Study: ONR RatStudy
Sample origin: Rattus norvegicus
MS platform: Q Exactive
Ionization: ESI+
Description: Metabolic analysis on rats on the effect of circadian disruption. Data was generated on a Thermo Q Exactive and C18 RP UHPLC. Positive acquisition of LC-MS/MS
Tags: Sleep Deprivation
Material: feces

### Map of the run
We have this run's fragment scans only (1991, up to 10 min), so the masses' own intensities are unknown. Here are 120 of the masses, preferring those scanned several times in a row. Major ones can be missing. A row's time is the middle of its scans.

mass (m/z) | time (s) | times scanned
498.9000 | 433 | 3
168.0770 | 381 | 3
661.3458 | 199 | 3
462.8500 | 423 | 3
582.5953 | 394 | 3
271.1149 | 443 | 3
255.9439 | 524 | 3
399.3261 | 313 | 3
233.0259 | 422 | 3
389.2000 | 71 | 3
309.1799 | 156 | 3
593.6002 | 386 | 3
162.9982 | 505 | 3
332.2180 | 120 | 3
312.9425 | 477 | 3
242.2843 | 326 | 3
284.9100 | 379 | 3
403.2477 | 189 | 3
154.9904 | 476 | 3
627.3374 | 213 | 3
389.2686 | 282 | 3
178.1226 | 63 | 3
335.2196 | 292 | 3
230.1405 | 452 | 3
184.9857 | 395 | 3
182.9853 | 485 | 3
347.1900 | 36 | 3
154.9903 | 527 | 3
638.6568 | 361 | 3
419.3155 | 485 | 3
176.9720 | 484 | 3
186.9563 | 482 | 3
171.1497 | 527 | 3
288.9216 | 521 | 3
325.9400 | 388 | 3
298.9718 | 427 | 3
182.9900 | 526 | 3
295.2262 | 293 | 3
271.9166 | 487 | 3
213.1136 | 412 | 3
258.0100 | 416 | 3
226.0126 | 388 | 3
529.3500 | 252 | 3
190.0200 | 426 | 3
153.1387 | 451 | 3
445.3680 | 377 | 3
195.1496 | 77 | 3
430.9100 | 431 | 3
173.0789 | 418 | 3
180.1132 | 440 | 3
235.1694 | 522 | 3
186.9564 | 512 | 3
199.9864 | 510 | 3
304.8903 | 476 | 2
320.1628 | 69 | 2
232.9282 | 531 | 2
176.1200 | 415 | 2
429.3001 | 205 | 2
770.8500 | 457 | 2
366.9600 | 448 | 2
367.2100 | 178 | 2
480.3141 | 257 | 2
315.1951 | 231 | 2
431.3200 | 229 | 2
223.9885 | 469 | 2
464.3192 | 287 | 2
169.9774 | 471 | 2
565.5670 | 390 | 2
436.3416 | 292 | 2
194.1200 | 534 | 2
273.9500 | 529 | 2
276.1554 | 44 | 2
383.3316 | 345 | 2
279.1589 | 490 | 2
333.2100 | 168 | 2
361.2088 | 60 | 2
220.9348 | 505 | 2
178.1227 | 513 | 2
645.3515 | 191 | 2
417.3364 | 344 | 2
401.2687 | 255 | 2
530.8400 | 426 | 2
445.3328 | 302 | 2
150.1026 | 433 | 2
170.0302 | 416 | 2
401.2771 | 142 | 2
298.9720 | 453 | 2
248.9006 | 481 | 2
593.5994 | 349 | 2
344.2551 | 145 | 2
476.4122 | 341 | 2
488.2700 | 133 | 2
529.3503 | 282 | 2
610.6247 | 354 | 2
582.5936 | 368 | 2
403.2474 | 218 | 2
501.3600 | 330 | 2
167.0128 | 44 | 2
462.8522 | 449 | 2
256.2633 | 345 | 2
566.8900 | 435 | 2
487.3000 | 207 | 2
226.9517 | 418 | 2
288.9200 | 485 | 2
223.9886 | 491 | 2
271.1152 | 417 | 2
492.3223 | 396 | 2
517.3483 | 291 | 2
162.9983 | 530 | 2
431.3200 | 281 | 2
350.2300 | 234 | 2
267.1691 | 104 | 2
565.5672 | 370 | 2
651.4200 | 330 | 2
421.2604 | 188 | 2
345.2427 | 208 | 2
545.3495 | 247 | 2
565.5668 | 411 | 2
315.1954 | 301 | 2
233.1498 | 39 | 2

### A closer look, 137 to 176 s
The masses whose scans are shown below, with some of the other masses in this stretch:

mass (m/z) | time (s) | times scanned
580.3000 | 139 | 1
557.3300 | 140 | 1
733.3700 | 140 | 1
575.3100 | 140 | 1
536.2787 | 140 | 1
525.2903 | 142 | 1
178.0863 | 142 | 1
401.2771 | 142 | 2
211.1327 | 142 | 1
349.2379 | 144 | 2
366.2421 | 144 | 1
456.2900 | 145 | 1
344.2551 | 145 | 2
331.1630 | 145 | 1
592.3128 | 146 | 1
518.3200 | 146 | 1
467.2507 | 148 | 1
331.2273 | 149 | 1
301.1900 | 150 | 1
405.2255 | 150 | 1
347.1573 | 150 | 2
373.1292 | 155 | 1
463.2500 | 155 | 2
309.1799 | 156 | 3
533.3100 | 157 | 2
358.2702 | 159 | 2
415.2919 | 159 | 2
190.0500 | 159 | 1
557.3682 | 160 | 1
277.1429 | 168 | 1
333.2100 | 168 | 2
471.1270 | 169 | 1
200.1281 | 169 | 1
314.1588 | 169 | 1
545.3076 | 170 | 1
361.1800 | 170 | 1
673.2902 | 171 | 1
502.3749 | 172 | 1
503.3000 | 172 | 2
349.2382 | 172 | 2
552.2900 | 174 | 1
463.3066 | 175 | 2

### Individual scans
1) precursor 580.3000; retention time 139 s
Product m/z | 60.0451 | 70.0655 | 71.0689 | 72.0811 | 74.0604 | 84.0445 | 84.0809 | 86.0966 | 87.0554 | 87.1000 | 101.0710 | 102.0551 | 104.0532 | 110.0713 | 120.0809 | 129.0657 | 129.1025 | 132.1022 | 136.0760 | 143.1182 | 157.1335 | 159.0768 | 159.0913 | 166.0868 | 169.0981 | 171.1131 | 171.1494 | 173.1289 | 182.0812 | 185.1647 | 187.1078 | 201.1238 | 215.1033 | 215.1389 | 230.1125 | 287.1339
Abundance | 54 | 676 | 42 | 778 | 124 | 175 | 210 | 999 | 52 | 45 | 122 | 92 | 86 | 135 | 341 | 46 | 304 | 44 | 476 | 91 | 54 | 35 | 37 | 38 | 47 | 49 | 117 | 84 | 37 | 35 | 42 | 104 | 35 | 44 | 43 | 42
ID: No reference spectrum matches. Formula: undetermined. Small ions: 120.0809 C8H10N+, 102.0551 C4H8NO2+, 101.0710 C4H9N2O+, 87.0554 C3H7N2O+, 86.0966 C5H12N+, 84.0809 C5H10N+, 84.0445 C4H6NO+, 74.0604 C3H8NO+, 72.0811 C4H10N+, 70.0655 C4H8N+, 60.0451 C2H6NO+. Often a marker: 120.0809 (phenylalanine immonium), 86.0966 (leucine or isoleucine immonium), 84.0809 (lysine or pipecolate immonium); isomers are possible.

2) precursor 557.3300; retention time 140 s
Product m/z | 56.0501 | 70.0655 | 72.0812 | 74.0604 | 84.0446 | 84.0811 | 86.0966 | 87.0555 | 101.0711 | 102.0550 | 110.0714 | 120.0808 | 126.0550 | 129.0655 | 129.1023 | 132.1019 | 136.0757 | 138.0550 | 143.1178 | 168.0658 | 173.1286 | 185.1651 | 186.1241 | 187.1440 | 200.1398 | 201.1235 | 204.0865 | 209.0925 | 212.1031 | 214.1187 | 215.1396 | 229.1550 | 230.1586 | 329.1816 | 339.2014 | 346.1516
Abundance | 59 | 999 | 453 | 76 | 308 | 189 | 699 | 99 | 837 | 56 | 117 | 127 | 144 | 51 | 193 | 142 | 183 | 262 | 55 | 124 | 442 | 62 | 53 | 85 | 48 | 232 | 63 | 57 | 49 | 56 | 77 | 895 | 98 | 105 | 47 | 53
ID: C25H45N6O8+; most likely C25H44N6O8 as [M+H]+. No structure assigned. Estimated probability 0.88.
Fragment ions:
  56.0501 = C3H6N+
  70.0655 = C4H8N+
  72.0812 = C4H10N+
  74.0604 = C3H8NO+
  84.0446 = C4H6NO+
  84.0811 = C5H10N+
  86.0966 = C5H12N+
  87.0555 = C3H7N2O+
  101.0711 = C4H9N2O+
  102.0550 = C4H8NO2+
  110.0714 = C5H8N3+
  120.0808 = C8H10N+
  126.0550 = C6H8NO2+
  129.0655 = C5H9N2O2+
  129.1023 = C6H13N2O+
  132.1019 = C6H14NO2+
  136.0757 = C8H10NO+
  138.0550 = C7H8NO2+
  143.1178 = C7H15N2O+
  168.0658 = C8H10NO3+
  173.1286 = C8H17N2O2+
  185.1651 = C10H21N2O+
  186.1241 = C8H16N3O2+
  187.1440 = C9H19N2O2+
  200.1398 = C9H18N3O2+
  201.1235 = C9H17N2O3+
  204.0865 = C8H14NO5+
  209.0925 = C10H13N2O3+
  212.1031 = C9H14N3O3+
  214.1187 = C9H16N3O3+
  215.1396 = C10H19N2O3+
  229.1550 = C11H21N2O3+
  329.1816 = C14H25N4O5+
  346.1516 = C15H24NO8+

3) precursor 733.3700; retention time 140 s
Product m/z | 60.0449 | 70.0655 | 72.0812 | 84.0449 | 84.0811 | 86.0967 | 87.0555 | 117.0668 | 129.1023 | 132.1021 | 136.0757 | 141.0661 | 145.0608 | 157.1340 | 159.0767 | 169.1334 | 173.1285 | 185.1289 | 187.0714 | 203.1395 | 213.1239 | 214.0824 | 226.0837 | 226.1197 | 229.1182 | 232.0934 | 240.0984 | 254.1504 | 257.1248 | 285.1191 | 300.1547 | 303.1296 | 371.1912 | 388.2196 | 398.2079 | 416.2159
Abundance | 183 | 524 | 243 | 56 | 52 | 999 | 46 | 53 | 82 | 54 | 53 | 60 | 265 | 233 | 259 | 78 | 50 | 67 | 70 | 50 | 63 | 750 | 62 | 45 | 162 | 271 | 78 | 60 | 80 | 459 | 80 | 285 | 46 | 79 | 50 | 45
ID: C30H53N8O13+; most likely C30H52N8O13 as [M+H]+. No structure assigned. Estimated probability 0.77.
Fragment ions:
  60.0449 = C2H6NO+
  70.0655 = C4H8N+
  72.0812 = C4H10N+
  84.0449 = C4H6NO+
  84.0811 = C5H10N+
  86.0967 = C5H12N+
  87.0555 = C3H7N2O+
  117.0668 = C4H9N2O2+
  129.1023 = C6H13N2O+
  132.1021 = C6H14NO2+
  136.0757 = C8H10NO+
  141.0661 = C6H9N2O2+
  145.0608 = C5H9N2O3+
  157.1340 = C8H17N2O+
  159.0767 = C6H11N2O3+
  169.1334 = C9H17N2O+
  173.1285 = C8H17N2O2+
  185.1289 = C9H17N2O2+
  187.0714 = C7H11N2O4+
  203.1395 = C9H19N2O3+
  213.1239 = C10H17N2O3+
  214.0824 = C8H12N3O4+
  226.1197 = C10H16N3O3+
  229.1182 = C10H17N2O4+
  254.1504 = C12H20N3O3+
  300.1547 = C13H22N3O5+

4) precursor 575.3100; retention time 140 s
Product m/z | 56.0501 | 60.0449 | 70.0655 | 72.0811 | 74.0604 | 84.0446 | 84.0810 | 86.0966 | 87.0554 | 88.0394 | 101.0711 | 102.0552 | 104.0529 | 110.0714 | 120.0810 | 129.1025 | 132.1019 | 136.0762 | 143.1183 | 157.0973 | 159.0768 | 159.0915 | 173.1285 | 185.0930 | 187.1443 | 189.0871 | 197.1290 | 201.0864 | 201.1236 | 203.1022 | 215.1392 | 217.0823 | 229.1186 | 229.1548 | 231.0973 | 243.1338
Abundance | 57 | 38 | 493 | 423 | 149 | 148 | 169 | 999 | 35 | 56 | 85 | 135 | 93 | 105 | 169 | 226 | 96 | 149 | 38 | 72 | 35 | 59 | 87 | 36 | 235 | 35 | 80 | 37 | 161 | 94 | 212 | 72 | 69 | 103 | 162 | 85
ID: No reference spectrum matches. Formula: undetermined. Small ions: 159.0915 C10H11N2+, 136.0762 C8H10NO+, 129.1025 C6H13N2O+, 120.0810 C8H10N+, 102.0552 C4H8NO2+, 101.0711 C4H9N2O+, 88.0394 C3H6NO2+, 86.0966 C5H12N+, 84.0810 C5H10N+, 84.0446 C4H6NO+, 74.0604 C3H8NO+, 72.0811 C4H10N+, 70.0655 C4H8N+, 56.0501 C3H6N+. Often a marker: 120.0810 (phenylalanine immonium), 86.0966 (leucine or isoleucine immonium), 84.0810 (lysine or pipecolate immonium); isomers are possible.

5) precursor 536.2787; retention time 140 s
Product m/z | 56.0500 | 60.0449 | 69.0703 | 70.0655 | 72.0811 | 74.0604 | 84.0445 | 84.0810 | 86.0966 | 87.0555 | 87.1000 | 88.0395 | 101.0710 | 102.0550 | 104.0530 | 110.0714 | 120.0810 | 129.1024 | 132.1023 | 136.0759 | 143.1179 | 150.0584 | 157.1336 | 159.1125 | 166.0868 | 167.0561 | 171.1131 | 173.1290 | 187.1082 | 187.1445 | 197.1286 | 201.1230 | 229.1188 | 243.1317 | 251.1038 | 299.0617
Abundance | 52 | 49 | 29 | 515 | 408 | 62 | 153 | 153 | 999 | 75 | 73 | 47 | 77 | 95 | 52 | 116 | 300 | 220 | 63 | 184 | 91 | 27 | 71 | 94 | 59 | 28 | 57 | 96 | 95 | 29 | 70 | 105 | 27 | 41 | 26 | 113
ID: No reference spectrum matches. Formula: undetermined. Small ions: 132.1023 C6H14NO2+, 120.0810 C8H10N+, 102.0550 C4H8NO2+, 101.0710 C4H9N2O+, 87.0555 C3H7N2O+, 86.0966 C5H12N+, 84.0810 C5H10N+, 84.0445 C4H6NO+, 74.0604 C3H8NO+, 72.0811 C4H10N+, 70.0655 C4H8N+, 56.0500 C3H6N+. Often a marker: 120.0810 (phenylalanine immonium), 86.0966 (leucine or isoleucine immonium), 84.0810 (lysine or pipecolate immonium); isomers are possible.

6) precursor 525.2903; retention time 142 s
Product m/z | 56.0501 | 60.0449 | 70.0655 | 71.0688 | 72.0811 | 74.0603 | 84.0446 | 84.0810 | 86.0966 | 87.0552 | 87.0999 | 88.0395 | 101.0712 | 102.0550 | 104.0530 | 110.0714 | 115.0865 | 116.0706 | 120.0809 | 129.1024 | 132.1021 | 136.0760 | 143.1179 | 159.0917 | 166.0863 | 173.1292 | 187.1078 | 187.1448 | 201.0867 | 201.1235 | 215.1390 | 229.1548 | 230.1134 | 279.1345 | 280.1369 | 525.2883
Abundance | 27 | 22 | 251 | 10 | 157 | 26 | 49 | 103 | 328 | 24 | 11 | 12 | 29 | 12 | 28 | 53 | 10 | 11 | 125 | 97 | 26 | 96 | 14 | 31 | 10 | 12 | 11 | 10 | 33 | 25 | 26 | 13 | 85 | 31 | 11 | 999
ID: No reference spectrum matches. Formula: undetermined. Small ions: 159.0917 C10H11N2+, 120.0809 C8H10N+, 101.0712 C4H9N2O+, 87.0552 C3H7N2O+, 86.0966 C5H12N+, 84.0810 C5H10N+, 84.0446 C4H6NO+, 74.0603 C3H8NO+, 72.0811 C4H10N+, 70.0655 C4H8N+, 60.0449 C2H6NO+, 56.0501 C3H6N+. Often a marker: 120.0809 (phenylalanine immonium), 86.0966 (leucine or isoleucine immonium), 84.0810 (lysine or pipecolate immonium); isomers are possible.

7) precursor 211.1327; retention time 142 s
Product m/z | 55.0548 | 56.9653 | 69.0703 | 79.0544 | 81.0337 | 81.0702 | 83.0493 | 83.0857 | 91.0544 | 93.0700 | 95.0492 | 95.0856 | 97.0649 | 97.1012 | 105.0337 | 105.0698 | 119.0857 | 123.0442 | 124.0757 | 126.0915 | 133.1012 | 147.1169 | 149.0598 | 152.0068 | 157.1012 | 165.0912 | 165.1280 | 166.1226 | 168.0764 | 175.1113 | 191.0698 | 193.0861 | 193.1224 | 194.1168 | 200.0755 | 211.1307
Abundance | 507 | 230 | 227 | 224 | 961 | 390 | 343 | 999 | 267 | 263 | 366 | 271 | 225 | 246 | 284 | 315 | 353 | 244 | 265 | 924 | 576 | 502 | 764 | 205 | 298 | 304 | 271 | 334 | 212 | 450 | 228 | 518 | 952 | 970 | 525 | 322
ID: C12H19O3+; most likely C12H18O3 as [M+H]+. No structure assigned. Estimated probability 0.75.
Chance of each structure for C12H18O3 [M+H]+:
  0.47 2-furan-octanoic acid, O=C(O)CCCCCCCc1ccco1
  0.53 none of these
Fragment ions:
  55.0548 = C4H7+ (C8H12O3 lost)
  69.0703 = C5H9+ (C7H10O3 lost)
  79.0544 = C6H7+ (C6H12O3 lost)
  81.0337 = C5H5O+ (C7H14O2 lost)
  81.0702 = C6H9+ (C6H10O3 lost)
  83.0493 = C5H7O+ (C7H12O2 lost)
  83.0857 = C6H11+ (C6H8O3 lost)
  91.0544 = C7H7+ (C5H12O3 lost)
  93.0700 = C7H9+ (C5H10O3 lost)
  95.0492 = C6H7O+ (C6H12O2 lost)
  95.0856 = C7H11+ (C5H8O3 lost)
  97.0649 = C6H9O+ (C6H10O2 lost)
  97.1012 = C7H13+ (C5H6O3 lost)
  105.0337 = C7H5O+
  105.0698 = C8H9+ (C4H10O3 lost)
  119.0857 = C9H11+ (C3H8O3 lost)
  123.0442 = C7H7O2+ (C5H12O lost)
  133.1012 = C10H13+ (C2H6O3 lost)
  147.1169 = C11H15+ (CH2O2 + H2O lost)
  149.0598 = C9H9O2+
  157.1012 = C12H13+ (3 H2O lost)
  165.0912 = C10H13O2+ (C2H6O lost)
  165.1280 = C11H17O+ (CH2O2 lost)
  175.1113 = C12H15O+ (2 H2O lost)
  193.1224 = C12H17O2+ (H2O lost)
  211.1307 = C12H19O3+ (precursor)

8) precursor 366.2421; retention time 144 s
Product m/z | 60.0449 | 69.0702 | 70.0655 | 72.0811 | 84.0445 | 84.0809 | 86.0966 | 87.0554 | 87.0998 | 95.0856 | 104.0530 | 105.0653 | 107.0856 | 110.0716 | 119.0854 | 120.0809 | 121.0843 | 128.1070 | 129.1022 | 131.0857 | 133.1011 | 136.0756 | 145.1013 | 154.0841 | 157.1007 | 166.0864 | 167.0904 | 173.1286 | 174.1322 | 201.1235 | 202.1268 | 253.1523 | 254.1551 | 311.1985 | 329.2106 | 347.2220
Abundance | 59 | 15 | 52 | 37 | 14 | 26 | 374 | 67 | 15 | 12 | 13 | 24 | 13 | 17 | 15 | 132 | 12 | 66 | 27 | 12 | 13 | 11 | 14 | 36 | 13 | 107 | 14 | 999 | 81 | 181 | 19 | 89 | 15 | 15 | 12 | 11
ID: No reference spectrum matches. Formula: undetermined. Small ions: 120.0809 C8H10N+, 87.0554 C3H7N2O+, 86.0966 C5H12N+, 70.0655 C4H8N+, 60.0449 C2H6NO+. Often a marker: 86.0966 (leucine or isoleucine immonium); isomers are possible.

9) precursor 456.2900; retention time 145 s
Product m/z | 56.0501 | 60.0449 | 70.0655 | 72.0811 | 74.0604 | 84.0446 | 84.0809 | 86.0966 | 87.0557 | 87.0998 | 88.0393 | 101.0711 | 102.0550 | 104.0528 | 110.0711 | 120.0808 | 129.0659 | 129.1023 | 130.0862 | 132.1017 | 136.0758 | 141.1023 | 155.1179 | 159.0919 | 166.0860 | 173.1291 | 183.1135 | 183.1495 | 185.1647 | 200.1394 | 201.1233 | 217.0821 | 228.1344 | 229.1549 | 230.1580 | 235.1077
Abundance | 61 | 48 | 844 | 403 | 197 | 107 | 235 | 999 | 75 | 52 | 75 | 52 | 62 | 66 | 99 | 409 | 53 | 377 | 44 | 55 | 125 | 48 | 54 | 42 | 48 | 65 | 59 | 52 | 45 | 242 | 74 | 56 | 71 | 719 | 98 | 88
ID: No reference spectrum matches. Formula: undetermined. Small ions: 129.0659 C5H9N2O2+, 120.0808 C8H10N+, 110.0711 C5H8N3+, 102.0550 C4H8NO2+, 101.0711 C4H9N2O+, 88.0393 C3H6NO2+, 87.0557 C3H7N2O+, 86.0966 C5H12N+, 84.0809 C5H10N+, 84.0446 C4H6NO+, 74.0604 C3H8NO+, 72.0811 C4H10N+, 70.0655 C4H8N+, 56.0501 C3H6N+. Often a marker: 120.0808 (phenylalanine immonium), 86.0966 (leucine or isoleucine immonium), 84.0809 (lysine or pipecolate immonium); isomers are possible.

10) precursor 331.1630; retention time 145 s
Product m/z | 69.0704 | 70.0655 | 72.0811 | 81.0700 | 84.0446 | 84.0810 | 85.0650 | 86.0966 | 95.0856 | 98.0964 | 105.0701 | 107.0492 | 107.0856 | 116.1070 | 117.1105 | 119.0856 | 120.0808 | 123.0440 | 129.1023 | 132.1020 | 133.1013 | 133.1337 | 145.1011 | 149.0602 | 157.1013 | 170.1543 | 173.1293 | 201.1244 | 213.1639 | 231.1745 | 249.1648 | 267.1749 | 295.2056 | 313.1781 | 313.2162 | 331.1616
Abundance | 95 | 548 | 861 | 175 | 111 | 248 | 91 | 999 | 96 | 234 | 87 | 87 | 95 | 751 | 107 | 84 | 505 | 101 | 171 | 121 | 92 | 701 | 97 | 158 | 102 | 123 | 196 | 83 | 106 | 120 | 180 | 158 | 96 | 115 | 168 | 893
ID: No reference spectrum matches. Formula: undetermined. Small ions: 157.1013 C12H13+, 145.1011 C11H13+, 133.1337 C6H17N2O+, 133.1013 C10H13+, 120.0808 C8H10N+, 119.0856 C9H11+, 107.0856 C8H11+, 105.0701 C8H9+, 98.0964 C6H12N+, 95.0856 C7H11+, 86.0966 C5H12N+, 84.0810 C5H10N+, 84.0446 C4H6NO+, 81.0700 C6H9+, 72.0811 C4H10N+, 70.0655 C4H8N+, 69.0704 C5H9+. Often a marker: 120.0808 (phenylalanine immonium), 86.0966 (leucine or isoleucine immonium), 84.0810 (lysine or pipecolate immonium); isomers are possible.

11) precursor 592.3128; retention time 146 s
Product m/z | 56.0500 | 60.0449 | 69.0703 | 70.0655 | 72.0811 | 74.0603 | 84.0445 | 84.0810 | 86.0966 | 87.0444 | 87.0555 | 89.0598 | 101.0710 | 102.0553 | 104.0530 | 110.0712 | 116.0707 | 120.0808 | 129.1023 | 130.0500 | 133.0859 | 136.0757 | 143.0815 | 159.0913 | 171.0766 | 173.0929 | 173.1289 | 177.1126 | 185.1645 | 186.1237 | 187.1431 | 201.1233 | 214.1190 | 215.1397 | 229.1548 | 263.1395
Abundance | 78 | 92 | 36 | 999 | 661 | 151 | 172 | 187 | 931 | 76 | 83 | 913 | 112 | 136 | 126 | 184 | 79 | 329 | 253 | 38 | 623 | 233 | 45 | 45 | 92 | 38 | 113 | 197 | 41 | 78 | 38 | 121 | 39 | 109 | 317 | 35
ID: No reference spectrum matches. Formula: undetermined. Small ions: 120.0808 C8H10N+, 116.0707 C5H10NO2+, 102.0553 C4H8NO2+, 101.0710 C4H9N2O+, 89.0598 C4H9O2+, 87.0555 C3H7N2O+, 87.0444 C4H7O2+, 86.0966 C5H12N+, 84.0810 C5H10N+, 84.0445 C4H6NO+, 74.0603 C3H8NO+, 72.0811 C4H10N+, 70.0655 C4H8N+, 60.0449 C2H6NO+, 56.0500 C3H6N+. Often a marker: 120.0808 (phenylalanine immonium), 89.0598 (polyethylene glycol unit), 86.0966 (leucine or isoleucine immonium); isomers are possible.

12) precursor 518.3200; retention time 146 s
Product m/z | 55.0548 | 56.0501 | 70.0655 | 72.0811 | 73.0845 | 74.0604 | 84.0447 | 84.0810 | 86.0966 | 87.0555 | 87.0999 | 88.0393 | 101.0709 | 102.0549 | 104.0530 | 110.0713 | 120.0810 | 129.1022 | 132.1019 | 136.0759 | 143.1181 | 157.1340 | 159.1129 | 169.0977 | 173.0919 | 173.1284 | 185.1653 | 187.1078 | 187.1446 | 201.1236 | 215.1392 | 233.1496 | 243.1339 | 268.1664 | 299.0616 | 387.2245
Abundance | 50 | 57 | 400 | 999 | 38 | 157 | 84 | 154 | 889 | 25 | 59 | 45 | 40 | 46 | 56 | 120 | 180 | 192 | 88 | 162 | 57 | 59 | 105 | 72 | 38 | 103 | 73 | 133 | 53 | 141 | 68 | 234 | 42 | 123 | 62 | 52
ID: Best ion formula, uncertain: C23H44N5O8+. Estimated probability 0.52.
Fragment ions:
  55.0548 = C4H7+
  56.0501 = C3H6N+
  70.0655 = C4H8N+
  72.0811 = C4H10N+
  74.0604 = C3H8NO+
  84.0447 = C4H6NO+
  84.0810 = C5H10N+
  86.0966 = C5H12N+
  88.0393 = C3H6NO2+
  102.0549 = C4H8NO2+
  110.0713 = C5H8N3+
  120.0810 = C8H10N+
  129.1022 = C6H13N2O+
  132.1019 = C6H14NO2+
  136.0759 = C8H10NO+
  143.1181 = C7H15N2O+
  157.1340 = C8H17N2O+
  159.1129 = C7H15N2O2+
  169.0977 = C8H13N2O2+
  173.1284 = C8H17N2O2+
  185.1653 = C10H21N2O+
  187.1078 = C8H15N2O3+
  187.1446 = C9H19N2O2+
  201.1236 = C9H17N2O3+
  215.1392 = C10H19N2O3+
  233.1496 = C10H21N2O4+
  243.1339 = C11H19N2O4+
  268.1664 = C13H22N3O3+
  387.2245 = C17H31N4O6+ (C6H13NO2 lost)

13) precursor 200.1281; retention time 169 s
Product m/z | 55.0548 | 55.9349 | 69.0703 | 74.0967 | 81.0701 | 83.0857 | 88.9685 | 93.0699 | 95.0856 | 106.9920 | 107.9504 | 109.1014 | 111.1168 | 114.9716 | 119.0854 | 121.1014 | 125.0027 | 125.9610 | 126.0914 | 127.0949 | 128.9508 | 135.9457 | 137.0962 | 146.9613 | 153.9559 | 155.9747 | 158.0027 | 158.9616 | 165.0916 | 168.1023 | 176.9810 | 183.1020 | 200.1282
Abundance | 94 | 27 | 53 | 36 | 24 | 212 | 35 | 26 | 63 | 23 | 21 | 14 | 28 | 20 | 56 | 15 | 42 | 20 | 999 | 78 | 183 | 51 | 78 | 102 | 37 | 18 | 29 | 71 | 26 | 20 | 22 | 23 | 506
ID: C10H18NO3+; most likely C10H17NO3 as [M+H]+. No structure assigned. Estimated probability 0.83.
Fragment ions:
  55.0548 = C4H7+ (C6H11NO3 lost)
  69.0703 = C5H9+ (C5H9NO3 lost)
  83.0857 = C6H11+ (C4H7NO3 lost)
  95.0856 = C7H11+ (C3H7NO3 lost)
  119.0854 = C9H11+
  126.0914 = C7H12NO+ (C3H6O2 lost)
  137.0962 = C9H13O+ (CH5NO2 lost)
  200.1282 = C10H18NO3+ (precursor)

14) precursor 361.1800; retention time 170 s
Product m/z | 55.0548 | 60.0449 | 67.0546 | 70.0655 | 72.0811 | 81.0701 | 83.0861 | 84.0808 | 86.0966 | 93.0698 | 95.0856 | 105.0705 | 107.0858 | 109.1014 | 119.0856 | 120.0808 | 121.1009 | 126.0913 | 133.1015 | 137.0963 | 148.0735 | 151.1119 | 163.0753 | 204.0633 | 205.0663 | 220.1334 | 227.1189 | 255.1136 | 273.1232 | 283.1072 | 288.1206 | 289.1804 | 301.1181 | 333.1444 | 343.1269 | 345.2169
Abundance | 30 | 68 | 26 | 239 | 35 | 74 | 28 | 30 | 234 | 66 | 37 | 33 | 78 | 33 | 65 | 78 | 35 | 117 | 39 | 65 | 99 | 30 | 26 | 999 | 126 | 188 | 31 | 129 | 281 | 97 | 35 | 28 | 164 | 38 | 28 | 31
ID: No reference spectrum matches. Formula: undetermined. Small ions: 120.0808 C8H10N+, 119.0856 C9H11+, 107.0858 C8H11+, 93.0698 C7H9+, 86.0966 C5H12N+, 81.0701 C6H9+, 70.0655 C4H8N+, 60.0449 C2H6NO+. Often a marker: 86.0966 (leucine or isoleucine immonium), 70.0655 (proline immonium); isomers are possible.

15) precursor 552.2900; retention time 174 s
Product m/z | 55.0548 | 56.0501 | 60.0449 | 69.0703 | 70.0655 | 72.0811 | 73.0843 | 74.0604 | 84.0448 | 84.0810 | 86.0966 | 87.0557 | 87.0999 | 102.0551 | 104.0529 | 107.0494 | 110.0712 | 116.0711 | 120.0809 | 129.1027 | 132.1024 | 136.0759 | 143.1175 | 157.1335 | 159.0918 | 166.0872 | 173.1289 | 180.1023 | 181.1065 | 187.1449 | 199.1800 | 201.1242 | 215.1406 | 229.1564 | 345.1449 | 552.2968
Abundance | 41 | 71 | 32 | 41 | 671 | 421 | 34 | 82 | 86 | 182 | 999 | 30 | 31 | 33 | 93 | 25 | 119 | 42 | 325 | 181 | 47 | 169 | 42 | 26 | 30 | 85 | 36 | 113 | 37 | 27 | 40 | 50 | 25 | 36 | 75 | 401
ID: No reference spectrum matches. Formula: undetermined. Small ions: 166.0872 C9H12NO2+, 129.1027 C6H13N2O+, 120.0809 C8H10N+, 110.0712 C5H8N3+, 86.0966 C5H12N+, 84.0810 C5H10N+, 84.0448 C4H6NO+, 74.0604 C3H8NO+, 72.0811 C4H10N+, 70.0655 C4H8N+, 56.0501 C3H6N+. Often a marker: 120.0809 (phenylalanine immonium), 86.0966 (leucine or isoleucine immonium), 84.0810 (lysine or pipecolate immonium); isomers are possible.

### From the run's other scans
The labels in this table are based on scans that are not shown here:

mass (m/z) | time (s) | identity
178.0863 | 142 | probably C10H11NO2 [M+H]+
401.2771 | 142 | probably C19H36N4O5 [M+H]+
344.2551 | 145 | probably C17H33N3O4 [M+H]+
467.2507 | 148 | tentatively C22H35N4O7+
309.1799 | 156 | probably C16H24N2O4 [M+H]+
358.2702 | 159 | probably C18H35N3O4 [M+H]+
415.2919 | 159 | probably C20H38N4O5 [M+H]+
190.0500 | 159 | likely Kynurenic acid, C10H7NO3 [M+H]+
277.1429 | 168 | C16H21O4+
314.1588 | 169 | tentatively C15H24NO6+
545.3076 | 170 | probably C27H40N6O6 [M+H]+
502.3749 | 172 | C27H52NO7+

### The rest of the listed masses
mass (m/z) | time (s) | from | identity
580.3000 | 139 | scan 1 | unknown
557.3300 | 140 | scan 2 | probably C25H44N6O8 [M+H]+
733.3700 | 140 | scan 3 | probably C30H52N8O13 [M+H]+
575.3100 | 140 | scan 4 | unknown
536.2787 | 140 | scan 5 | unknown
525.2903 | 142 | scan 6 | unknown
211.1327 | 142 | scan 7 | probably C12H18O3 [M+H]+
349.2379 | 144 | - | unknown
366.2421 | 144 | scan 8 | unknown
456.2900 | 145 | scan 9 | unknown
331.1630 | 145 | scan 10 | unknown
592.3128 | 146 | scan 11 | unknown
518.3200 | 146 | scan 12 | tentatively C23H44N5O8+
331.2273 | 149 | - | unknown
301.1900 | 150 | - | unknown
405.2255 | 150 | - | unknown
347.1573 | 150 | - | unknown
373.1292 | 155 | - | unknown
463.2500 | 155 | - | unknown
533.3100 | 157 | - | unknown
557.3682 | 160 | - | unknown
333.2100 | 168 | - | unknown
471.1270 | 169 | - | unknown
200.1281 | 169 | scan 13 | probably C10H17NO3 [M+H]+
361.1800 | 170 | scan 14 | unknown
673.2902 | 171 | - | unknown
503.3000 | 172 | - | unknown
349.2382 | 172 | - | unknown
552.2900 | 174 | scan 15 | unknown
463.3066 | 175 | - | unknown